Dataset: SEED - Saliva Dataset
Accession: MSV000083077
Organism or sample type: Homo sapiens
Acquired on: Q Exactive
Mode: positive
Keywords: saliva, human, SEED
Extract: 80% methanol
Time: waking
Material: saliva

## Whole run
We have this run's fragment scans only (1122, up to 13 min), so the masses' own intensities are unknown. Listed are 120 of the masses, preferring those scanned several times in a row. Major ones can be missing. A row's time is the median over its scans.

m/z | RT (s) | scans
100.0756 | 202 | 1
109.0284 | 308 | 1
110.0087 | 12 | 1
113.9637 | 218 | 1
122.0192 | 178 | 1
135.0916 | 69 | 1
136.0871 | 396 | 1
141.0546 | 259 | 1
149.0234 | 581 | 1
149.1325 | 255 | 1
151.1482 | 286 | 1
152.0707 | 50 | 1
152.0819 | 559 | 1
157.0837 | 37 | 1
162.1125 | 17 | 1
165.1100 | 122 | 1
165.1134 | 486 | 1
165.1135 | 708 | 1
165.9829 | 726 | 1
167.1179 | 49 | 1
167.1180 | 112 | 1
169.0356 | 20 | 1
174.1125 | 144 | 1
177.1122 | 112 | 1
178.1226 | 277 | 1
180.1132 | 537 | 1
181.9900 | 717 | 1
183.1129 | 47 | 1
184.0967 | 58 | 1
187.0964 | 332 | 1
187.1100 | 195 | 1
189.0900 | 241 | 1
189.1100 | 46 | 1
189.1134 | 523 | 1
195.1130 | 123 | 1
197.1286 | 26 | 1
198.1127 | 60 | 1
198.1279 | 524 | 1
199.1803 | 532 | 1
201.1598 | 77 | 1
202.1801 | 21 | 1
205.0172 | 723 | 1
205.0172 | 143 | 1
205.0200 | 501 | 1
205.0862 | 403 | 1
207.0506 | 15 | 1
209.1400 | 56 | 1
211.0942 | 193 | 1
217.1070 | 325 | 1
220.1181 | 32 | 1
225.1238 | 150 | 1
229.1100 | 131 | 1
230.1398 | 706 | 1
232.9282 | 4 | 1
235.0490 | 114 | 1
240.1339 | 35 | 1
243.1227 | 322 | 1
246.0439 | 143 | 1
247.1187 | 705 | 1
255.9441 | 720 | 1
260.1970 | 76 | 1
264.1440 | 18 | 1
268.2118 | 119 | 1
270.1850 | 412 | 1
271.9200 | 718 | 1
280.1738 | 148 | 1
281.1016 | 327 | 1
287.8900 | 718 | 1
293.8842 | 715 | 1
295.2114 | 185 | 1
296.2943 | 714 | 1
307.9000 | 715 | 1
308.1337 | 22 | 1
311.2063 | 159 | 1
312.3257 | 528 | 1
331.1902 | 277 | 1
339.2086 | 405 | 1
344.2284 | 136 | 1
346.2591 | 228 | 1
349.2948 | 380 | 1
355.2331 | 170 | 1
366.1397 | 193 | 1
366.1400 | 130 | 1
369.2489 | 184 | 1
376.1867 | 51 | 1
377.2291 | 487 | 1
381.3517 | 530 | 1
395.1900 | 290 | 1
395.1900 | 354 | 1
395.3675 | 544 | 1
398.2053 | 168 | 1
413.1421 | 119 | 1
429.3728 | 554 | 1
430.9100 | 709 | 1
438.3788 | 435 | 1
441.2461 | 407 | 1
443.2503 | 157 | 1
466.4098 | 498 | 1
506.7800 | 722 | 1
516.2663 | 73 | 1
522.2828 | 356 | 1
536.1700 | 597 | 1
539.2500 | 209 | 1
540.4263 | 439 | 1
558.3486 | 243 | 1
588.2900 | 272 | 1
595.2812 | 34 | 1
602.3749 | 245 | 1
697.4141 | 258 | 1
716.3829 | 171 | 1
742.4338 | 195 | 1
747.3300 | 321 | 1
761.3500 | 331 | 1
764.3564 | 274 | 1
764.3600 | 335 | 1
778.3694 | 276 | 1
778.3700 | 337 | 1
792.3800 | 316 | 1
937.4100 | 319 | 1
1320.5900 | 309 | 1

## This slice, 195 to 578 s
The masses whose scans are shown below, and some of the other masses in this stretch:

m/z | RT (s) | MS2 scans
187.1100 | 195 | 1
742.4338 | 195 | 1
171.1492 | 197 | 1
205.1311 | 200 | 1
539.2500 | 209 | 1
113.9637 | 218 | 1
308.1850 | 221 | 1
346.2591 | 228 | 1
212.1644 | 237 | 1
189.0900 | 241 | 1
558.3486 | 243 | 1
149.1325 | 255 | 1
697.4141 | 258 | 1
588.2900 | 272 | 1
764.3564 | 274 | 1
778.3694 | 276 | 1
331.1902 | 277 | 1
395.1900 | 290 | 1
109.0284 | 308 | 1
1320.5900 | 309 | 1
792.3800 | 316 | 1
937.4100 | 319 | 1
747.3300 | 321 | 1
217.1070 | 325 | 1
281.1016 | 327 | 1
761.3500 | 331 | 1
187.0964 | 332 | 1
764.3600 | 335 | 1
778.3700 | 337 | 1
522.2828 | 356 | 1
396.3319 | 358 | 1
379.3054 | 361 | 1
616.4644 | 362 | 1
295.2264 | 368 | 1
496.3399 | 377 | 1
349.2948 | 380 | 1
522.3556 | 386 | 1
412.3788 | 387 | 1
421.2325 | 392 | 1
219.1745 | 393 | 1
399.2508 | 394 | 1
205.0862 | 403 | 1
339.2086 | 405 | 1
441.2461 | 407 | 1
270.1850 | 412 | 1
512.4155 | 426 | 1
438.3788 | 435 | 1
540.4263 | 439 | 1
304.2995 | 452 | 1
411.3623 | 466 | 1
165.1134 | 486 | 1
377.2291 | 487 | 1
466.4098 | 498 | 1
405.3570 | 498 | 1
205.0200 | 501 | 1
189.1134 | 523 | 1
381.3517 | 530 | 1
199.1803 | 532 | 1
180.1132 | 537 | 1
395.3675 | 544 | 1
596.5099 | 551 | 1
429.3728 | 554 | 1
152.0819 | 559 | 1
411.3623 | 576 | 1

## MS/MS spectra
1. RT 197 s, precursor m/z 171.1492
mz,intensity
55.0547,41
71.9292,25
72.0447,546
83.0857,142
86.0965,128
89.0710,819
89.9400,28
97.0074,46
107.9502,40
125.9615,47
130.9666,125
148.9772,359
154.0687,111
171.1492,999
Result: C9H19N2O+; most likely C9H18N2O as [M+H]+. No structure assigned.
Annotated peaks:
- m/z 55.0547 C4H7+
- m/z 72.0447 C3H6NO+
- m/z 83.0857 C6H11+
- m/z 86.0965 C5H12N+
- m/z 89.0710 C3H9N2O+
- m/z 171.1492 C9H19N2O+ precursor
Candidates for C9H18N2O [M+H]+, with the chance of each:
- 3-Cyclohexyl-1,1-dimethylurea, CN(C)C(=O)NC1CCCCC1 0.49
- none of these 0.51

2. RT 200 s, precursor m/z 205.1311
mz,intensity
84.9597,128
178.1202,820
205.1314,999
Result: Composition C10H18N2NaO+; not identified further.
Annotated peaks:
- m/z 178.1202 C9H17NNaO+
- m/z 205.1314 C10H18N2NaO+ precursor

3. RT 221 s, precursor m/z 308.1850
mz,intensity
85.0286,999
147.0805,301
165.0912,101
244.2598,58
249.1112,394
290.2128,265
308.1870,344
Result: Composition C17H26NO4+; not identified further.
Annotated peaks:
- m/z 85.0286 C4H5O2+
- m/z 147.0805 C10H11O+
- m/z 165.0912 C10H13O2+
- m/z 308.1870 C17H26NO4+ precursor

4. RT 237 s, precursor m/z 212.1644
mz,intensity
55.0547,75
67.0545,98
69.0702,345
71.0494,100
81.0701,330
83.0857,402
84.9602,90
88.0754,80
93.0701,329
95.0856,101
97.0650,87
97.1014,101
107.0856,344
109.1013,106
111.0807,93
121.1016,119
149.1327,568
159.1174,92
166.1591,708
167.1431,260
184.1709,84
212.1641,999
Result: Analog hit: Dodecanedioic acid | O=C(O)CCCCCCCCCCC(=O)O | [M+H-H2O]+ | delta -0.9840 | +HN -O. (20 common, 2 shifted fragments) Ion formula C12H22NO2+. Most simply O replaced by NH (such as acid to amide), position undetermined. The scaffold is a hypothesis.
Annotated peaks:
- m/z 55.0547 C4H7+
- m/z 67.0545 C5H7+
- m/z 69.0702 C5H9+
- m/z 71.0494 C4H7O+
- m/z 81.0701 C6H9+
- m/z 83.0857 C6H11+
- m/z 88.0754 C4H10NO+
- m/z 93.0701 C7H9+
- m/z 95.0856 C7H11+
- m/z 97.0650 C6H9O+
- m/z 97.1014 C7H13+
- m/z 107.0856 C8H11+
- m/z 109.1013 C8H13+
- m/z 111.0807 C7H11O+
- m/z 121.1016 C9H13+
- m/z 149.1327 C11H17+
- m/z 159.1174 C12H15+
- m/z 166.1591 C11H20N+
- m/z 167.1431 C11H19O+
- m/z 212.1641 C12H22NO2+ precursor

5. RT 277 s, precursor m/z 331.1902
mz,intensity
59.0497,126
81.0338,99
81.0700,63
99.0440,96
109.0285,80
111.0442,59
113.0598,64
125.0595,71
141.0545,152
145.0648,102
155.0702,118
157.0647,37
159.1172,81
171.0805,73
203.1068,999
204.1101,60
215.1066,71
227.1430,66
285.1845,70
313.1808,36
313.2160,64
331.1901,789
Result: Composition C20H27O4+; not identified further.
Annotated peaks:
- m/z 59.0497 C3H7O+
- m/z 81.0338 C5H5O+
- m/z 81.0700 C6H9+
- m/z 99.0440 C5H7O2+
- m/z 109.0285 C6H5O2+
- m/z 111.0442 C6H7O2+
- m/z 113.0598 C6H9O2+
- m/z 125.0595 C7H9O2+
- m/z 141.0545 C7H9O3+
- m/z 145.0648 C10H9O+
- m/z 155.0702 C8H11O3+
- m/z 159.1172 C12H15+
- m/z 171.0805 C12H11O+
- m/z 203.1068 C13H15O2+
- m/z 215.1066 C14H15O2+
- m/z 227.1430 C16H19O+
- m/z 285.1845 C19H25O2+
- m/z 331.1901 C20H27O4+ precursor

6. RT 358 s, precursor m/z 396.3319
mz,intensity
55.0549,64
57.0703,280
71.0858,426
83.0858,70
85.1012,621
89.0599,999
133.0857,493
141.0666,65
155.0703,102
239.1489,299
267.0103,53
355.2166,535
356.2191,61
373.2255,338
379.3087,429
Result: C20H46NO6+; most likely C20H42O6 as [M+NH4]+. No structure assigned. Class: Organooxygen compounds.
Annotated peaks:
- m/z 55.0549 C4H7+
- m/z 57.0703 C4H9+
- m/z 71.0858 C5H11+
- m/z 83.0858 C6H11+
- m/z 85.1012 C6H13+
- m/z 89.0599 C4H9O2+
- m/z 133.0857 C6H13O3+
- m/z 155.0703 C8H11O3+
- m/z 239.1489 C10H23O6+
Candidates for C20H42O6 [M+NH4]+, with the chance of each:
- 2-[2-[2-[2-(2-decoxyethoxy)ethoxy]ethoxy]ethoxy]ethanol, CCCCCCCCCCOCCOCCOCCOCCOCCO 0.52
- CCCCC(C)CCCCOCCOCCOCCOCCOCCO 0.06
- CCCCCCC(C)CCOCCOCCOCCOCCOCCO 0.05
- CC(C)CCCCCCCOCCOCCOCCOCCOCCO 0.04
- CCCCCC(C)CCCOCCOCCOCCOCCOCCO 0.04
- none of these 0.29

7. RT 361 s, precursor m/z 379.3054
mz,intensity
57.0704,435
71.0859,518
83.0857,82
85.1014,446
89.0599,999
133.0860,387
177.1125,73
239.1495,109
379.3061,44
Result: Appears at about the same time as scan 6, and the two masses fit one molecule, C20H42O6, as [M+NH4]+ there and [M+H]+ here. That would make the ion C20H43O6+.
Annotated peaks:
- m/z 57.0704 C4H9+
- m/z 71.0859 C5H11+
- m/z 83.0857 C6H11+
- m/z 85.1014 C6H13+
- m/z 89.0599 C4H9O2+
- m/z 133.0860 C6H13O3+
- m/z 177.1125 C8H17O4+
- m/z 239.1495 C10H23O6+
- m/z 379.3061 C20H43O6+ precursor

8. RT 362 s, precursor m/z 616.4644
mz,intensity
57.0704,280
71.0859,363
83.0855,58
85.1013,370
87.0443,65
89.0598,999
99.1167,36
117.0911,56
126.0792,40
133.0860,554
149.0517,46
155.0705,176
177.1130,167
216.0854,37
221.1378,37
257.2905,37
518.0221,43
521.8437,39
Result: C30H66NO11+; most likely C30H62O11 as [M+NH4]+. No structure assigned.
Annotated peaks:
- m/z 57.0704 C4H9+
- m/z 71.0859 C5H11+
- m/z 83.0855 C6H11+
- m/z 85.1013 C6H13+
- m/z 87.0443 C4H7O2+
- m/z 89.0598 C4H9O2+
- m/z 117.0911 C6H13O2+
- m/z 133.0860 C6H13O3+
- m/z 155.0705 C8H11O3+
- m/z 177.1130 C8H17O4+
Candidates for C30H62O11 [M+NH4]+, with the chance of each:
- CCCCCCCCCCOCCOCCOCCOCCOCCOCCOCCOCCOCCOCCO 0.46
- none of these 0.54

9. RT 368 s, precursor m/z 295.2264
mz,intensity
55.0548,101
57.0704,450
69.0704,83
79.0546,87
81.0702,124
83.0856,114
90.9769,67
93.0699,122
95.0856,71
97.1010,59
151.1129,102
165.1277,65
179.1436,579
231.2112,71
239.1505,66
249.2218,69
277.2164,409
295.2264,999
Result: Composition C18H31O3+; not identified further.
Annotated peaks:
- m/z 55.0548 C4H7+
- m/z 57.0704 C4H9+
- m/z 69.0704 C5H9+
- m/z 79.0546 C6H7+
- m/z 81.0702 C6H9+
- m/z 83.0856 C6H11+
- m/z 93.0699 C7H9+
- m/z 95.0856 C7H11+
- m/z 97.1010 C7H13+
- m/z 165.1277 C11H17O+
- m/z 179.1436 C12H19O+
- m/z 231.2112 C17H27+
- m/z 249.2218 C17H29O+
- m/z 277.2164 C18H29O2+
- m/z 295.2264 C18H31O3+ precursor

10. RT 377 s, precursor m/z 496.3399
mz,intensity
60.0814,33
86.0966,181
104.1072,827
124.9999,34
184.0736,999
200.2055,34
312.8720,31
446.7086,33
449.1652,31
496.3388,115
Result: Fragments are those of a lysophosphatidylcholine. Mass fits LPC 16:0, C24H50NO7P, as [M+H]+.
Annotated peaks:
- m/z 86.0966 C5H12N+
- m/z 104.1072 C5H14NO+
- m/z 184.0736 C5H15NO4P+
- m/z 496.3388 C24H51NO7P+ precursor

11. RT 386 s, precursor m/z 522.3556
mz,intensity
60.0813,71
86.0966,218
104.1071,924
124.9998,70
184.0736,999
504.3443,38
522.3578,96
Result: Lipid: LPC 18:1 (C26H52NO7P, [M+H]+).
Annotated peaks:
- m/z 60.0813 C3H10N+
- m/z 86.0966 C5H12N+
- m/z 104.1071 C5H14NO+
- m/z 124.9998 C2H6O4P+
- m/z 184.0736 C5H15NO4P+
- m/z 522.3578 C26H53NO7P+ precursor

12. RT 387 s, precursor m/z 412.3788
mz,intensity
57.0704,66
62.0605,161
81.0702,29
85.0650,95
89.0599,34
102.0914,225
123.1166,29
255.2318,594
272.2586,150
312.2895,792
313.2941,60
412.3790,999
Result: C25H50NO3+; most likely C25H49NO3 as [M+H]+. No structure assigned.
Annotated peaks:
- m/z 57.0704 C4H9+
- m/z 62.0605 C2H8NO+
- m/z 85.0650 C5H9O+
- m/z 102.0914 C5H12NO+
- m/z 255.2318 C16H31O2+
- m/z 272.2586 C16H34NO2+
- m/z 312.2895 C19H38NO2+
- m/z 412.3790 C25H50NO3+ precursor
Candidates for C25H49NO3 [M+H]+, with the chance of each:
- CCCCCCCCCCCCCC(=O)OCCN1C(C)(C)CC(O)CC1(C)C (in silico) 0.18
- none of these 0.82

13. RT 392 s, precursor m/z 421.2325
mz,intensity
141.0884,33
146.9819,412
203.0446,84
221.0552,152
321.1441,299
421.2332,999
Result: C18H39NaO7P+; most likely C18H39O7P as [M+Na]+. No structure assigned.
Annotated peaks:
- m/z 141.0884 C6H14NaO2+
- m/z 146.9819 C2H5NaO4P+
- m/z 203.0446 C6H13NaO4P+
- m/z 221.0552 C6H15NaO5P+
- m/z 321.1441 C12H27NaO6P+
- m/z 421.2332 C18H39NaO7P+ precursor
Candidates for C18H39O7P [M+Na]+, with the chance of each:
- Tri(butoxyethyl)phosphate, CCCCOCCOP(=O)(OCCOCCCC)OCCOCCCC 0.17
- none of these 0.83

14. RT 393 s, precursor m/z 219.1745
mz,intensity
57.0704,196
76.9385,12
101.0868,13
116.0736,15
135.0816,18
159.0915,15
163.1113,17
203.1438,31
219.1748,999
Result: Composition C15H23O+; not identified further.
Annotated peaks:
- m/z 57.0704 C4H9+
- m/z 163.1113 C11H15O+
- m/z 203.1438 C14H19O+
- m/z 219.1748 C15H23O+ precursor

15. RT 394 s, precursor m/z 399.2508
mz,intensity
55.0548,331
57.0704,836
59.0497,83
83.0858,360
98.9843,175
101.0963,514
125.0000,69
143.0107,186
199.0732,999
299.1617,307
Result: Elutes with scan 13, and the two masses fit one molecule, C18H39O7P, as [M+Na]+ there and [M+H]+ here. C18H39O7P, seen as [M+H]+; assigned to Tri(butoxyethyl)phosphate, CCCCOCCOP(=O)(OCCOCCCC)OCCOCCCC.
Annotated peaks:
- m/z 55.0548 C4H7+
- m/z 57.0704 C4H9+ (piece *CCCC)
- m/z 59.0497 C3H7O+
- m/z 83.0858 C6H11+
- m/z 98.9843 H4O4P+
- m/z 101.0963 C6H13O+ (piece *CCOCCCC)
- m/z 125.0000 C2H6O4P+
- m/z 143.0107 C2H8O5P+
- m/z 199.0732 C6H16O5P+
- m/z 299.1617 C12H28O6P+ (piece *OP(=O)(OCCOCCCC)OCCOCCCC)
Candidates for C18H39O7P [M+H]+, with the chance of each:
- Tri(butoxyethyl)phosphate, CCCCOCCOP(=O)(OCCOCCCC)OCCOCCCC 0.97
- none of these 0.03

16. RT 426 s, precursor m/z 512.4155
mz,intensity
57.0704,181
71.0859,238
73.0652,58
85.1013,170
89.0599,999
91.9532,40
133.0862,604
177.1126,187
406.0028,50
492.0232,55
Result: C26H58NO8+; most likely C26H54O8 as [M+NH4]+. No structure assigned.
Annotated peaks:
- m/z 57.0704 C4H9+
- m/z 71.0859 C5H11+
- m/z 73.0652 C4H9O+
- m/z 85.1013 C6H13+
- m/z 89.0599 C4H9O2+
- m/z 133.0862 C6H13O3+
- m/z 177.1126 C8H17O4+
Candidates for C26H54O8 [M+NH4]+, with the chance of each:
- Dodecylheptaglycol, CCCCCCCCCCCCOCCOCCOCCOCCOCCOCCOCCO 0.32
- CCCCCCCCCCC(C)OCCOCCOCCOCCOCCOCCOCCO (in silico) 0.04
- none of these 0.64

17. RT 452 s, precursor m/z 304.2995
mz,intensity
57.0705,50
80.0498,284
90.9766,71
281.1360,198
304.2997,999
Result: Composition C21H38N+; not identified further. Class: Pyridines and derivatives.
Annotated peaks:
- m/z 57.0705 C4H9+
- m/z 80.0498 C5H6N+
- m/z 304.2997 C21H38N+ precursor

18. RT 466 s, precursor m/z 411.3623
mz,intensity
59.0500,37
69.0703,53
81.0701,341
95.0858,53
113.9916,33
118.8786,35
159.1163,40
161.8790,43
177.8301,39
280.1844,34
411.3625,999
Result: Composition C29H47O+; not identified further.
Annotated peaks:
- m/z 59.0500 C3H7O+
- m/z 69.0703 C5H9+
- m/z 81.0701 C6H9+
- m/z 95.0858 C7H11+
- m/z 159.1163 C12H15+
- m/z 411.3625 C29H47O+ precursor
Candidates for C29H46O [M+H]+, with the chance of each:
- Stigmasta-3,5-dien-7-one, CCC(CCC(C)C1CCC2C3C(=O)C=C4C=CCCC4(C)C3CCC12C)C(C)C 0.22
- Calysterol, CC(C)C1=C(CC(C)C2CCC3C4CC=C5CC(O)CCC5(C)C4CCC23C)C1C 0.10
- CCC(C=CC(C)C1CCC2C3CC(=O)C4=CCCCC4(C)C3CCC12C)C(C)C 0.09
- none of these 0.59

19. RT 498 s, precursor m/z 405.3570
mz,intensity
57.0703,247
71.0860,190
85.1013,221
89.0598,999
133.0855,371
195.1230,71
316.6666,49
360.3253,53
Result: C23H49O5+; most likely C23H48O5 as [M+H]+. No structure assigned.
Annotated peaks:
- m/z 57.0703 C4H9+
- m/z 71.0860 C5H11+
- m/z 85.1013 C6H13+
- m/z 195.1230 C8H19O5+

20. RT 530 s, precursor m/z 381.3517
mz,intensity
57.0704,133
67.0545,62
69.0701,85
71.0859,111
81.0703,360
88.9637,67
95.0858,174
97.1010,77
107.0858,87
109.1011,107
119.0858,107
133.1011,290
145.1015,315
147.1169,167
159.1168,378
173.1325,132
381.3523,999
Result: Composition C28H45+; not identified further.
Annotated peaks:
- m/z 57.0704 C4H9+
- m/z 67.0545 C5H7+
- m/z 69.0701 C5H9+
- m/z 71.0859 C5H11+
- m/z 81.0703 C6H9+
- m/z 95.0858 C7H11+
- m/z 97.1010 C7H13+
- m/z 107.0858 C8H11+
- m/z 109.1011 C8H13+
- m/z 119.0858 C9H11+
- m/z 133.1011 C10H13+
- m/z 145.1015 C11H13+
- m/z 147.1169 C11H15+
- m/z 159.1168 C12H15+
- m/z 173.1325 C13H17+
- m/z 381.3523 C28H45+ precursor

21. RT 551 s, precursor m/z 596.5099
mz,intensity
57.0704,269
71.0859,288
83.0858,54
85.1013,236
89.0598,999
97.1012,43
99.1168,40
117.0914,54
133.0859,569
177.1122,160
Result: C32H70NO8+; most likely C32H66O8 as [M+NH4]+. No structure assigned.
Annotated peaks:
- m/z 57.0704 C4H9+
- m/z 71.0859 C5H11+
- m/z 83.0858 C6H11+
- m/z 85.1013 C6H13+
- m/z 97.1012 C7H13+
- m/z 99.1168 C7H15+
- m/z 117.0914 C6H13O2+
Candidates for C32H66O8 [M+NH4]+, with the chance of each:
- CCCCCCCCCCCCCCCCCCOCCOCCOCCOCCOCCOCCOCCO 0.51
- none of these 0.49

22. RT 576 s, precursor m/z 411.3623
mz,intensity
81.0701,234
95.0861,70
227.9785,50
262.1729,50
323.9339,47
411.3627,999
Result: Composition C29H47O+; not identified further.
Annotated peaks:
- m/z 81.0701 C6H9+
- m/z 95.0861 C7H11+
- m/z 411.3627 C29H47O+ precursor
Candidates for C29H46O [M+H]+, with the chance of each:
- Stigmasta-3,5-dien-7-one, CCC(CCC(C)C1CCC2C3C(=O)C=C4C=CCCC4(C)C3CCC12C)C(C)C 0.37
- CCC(C=CC(C)C1CCC2C3CC(=O)C4=CCCCC4(C)C3CCC12C)C(C)C 0.13
- Calysterol, CC(C)C1=C(CC(C)C2CCC3C4CC=C5CC(O)CCC5(C)C4CCC23C)C1C 0.06
- C=C1C(=O)CC2CCC3(C)C4CCC5(C)C(C(C)CCCC(C)C)CCC5C4CC123 0.06
- CCC(CCC(C)C1CCC2C3CC(=O)C4=CC=CCC4(C)C3CCC12C)C(C)C 0.04
- none of these 0.34

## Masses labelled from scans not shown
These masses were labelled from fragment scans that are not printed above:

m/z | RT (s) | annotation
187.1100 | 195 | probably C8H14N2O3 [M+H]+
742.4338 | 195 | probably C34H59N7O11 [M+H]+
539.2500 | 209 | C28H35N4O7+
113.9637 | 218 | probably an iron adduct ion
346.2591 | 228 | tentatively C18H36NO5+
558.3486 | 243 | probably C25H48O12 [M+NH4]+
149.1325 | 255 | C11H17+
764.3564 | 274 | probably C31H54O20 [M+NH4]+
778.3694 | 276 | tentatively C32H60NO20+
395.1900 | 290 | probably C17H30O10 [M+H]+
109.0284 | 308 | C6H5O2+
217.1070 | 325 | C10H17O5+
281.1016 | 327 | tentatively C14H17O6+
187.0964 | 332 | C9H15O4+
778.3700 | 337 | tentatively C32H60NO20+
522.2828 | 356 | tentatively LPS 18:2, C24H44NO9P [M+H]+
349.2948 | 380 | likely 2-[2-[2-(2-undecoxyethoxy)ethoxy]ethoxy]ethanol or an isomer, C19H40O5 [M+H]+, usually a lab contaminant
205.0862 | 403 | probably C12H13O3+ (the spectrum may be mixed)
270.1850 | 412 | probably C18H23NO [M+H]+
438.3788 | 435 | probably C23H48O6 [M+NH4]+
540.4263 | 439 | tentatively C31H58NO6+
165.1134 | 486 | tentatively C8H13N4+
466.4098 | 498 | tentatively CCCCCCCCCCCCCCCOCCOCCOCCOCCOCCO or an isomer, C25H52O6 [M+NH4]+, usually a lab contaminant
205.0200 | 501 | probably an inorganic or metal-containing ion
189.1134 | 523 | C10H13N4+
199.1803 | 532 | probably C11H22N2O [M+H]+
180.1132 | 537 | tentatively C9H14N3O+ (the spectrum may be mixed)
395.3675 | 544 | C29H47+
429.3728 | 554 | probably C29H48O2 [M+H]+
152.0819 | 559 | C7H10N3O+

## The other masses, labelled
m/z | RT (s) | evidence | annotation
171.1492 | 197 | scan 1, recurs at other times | probably C9H18N2O [M+H]+ (perhaps background, or a peak's tail)
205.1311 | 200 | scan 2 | C10H18N2NaO+
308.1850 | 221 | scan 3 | C17H26NO4+
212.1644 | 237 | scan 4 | C12H22NO2+
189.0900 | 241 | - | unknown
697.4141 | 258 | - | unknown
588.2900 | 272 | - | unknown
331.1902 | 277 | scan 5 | C20H27O4+
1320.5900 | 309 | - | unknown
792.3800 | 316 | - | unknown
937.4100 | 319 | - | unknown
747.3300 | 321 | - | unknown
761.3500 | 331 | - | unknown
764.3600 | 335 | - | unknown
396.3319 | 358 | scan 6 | probably C20H42O6 [M+NH4]+
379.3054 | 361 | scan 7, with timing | probably [M+H]+ of the molecule that gives 396.3319 (C20H42O6)
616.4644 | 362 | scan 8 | probably C30H62O11 [M+NH4]+, in a PEG-type series, so probably a contaminant
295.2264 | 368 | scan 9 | C18H31O3+
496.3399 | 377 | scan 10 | LPC 16:0, C24H50NO7P [M+H]+
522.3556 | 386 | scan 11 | LPC 18:1, C26H52NO7P [M+H]+
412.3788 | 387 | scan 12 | probably C25H49NO3 [M+H]+
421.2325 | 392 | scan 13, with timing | probably [M+Na]+ of the molecule that gives 399.2508 (Tri(butoxyethyl)phosphate), usually a lab contaminant
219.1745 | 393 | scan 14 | C15H23O+
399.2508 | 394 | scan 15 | Tri(butoxyethyl)phosphate, C18H39O7P [M+H]+, usually a lab contaminant
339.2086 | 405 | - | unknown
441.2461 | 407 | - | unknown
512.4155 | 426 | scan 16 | probably C26H54O8 [M+NH4]+
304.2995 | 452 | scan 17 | C21H38N+
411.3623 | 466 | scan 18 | C29H47O+
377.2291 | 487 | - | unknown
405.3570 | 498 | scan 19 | probably C23H48O5 [M+H]+
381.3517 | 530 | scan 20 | C28H45+
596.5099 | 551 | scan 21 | probably C32H66O8 [M+NH4]+, in a PEG-type series, so probably a contaminant
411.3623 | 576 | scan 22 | C29H47O+

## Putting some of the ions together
- At 358 s, 2 masses probably come from one molecule, C20H42O6: 396.3319 [M+NH4]+ and 379.3054 [M+H]+.
- At 394 s, 2 masses probably come from one molecule, Tri(butoxyethyl)phosphate (C18H39O7P), usually a lab contaminant: 399.2508 [M+H]+ and 421.2325 [M+Na]+.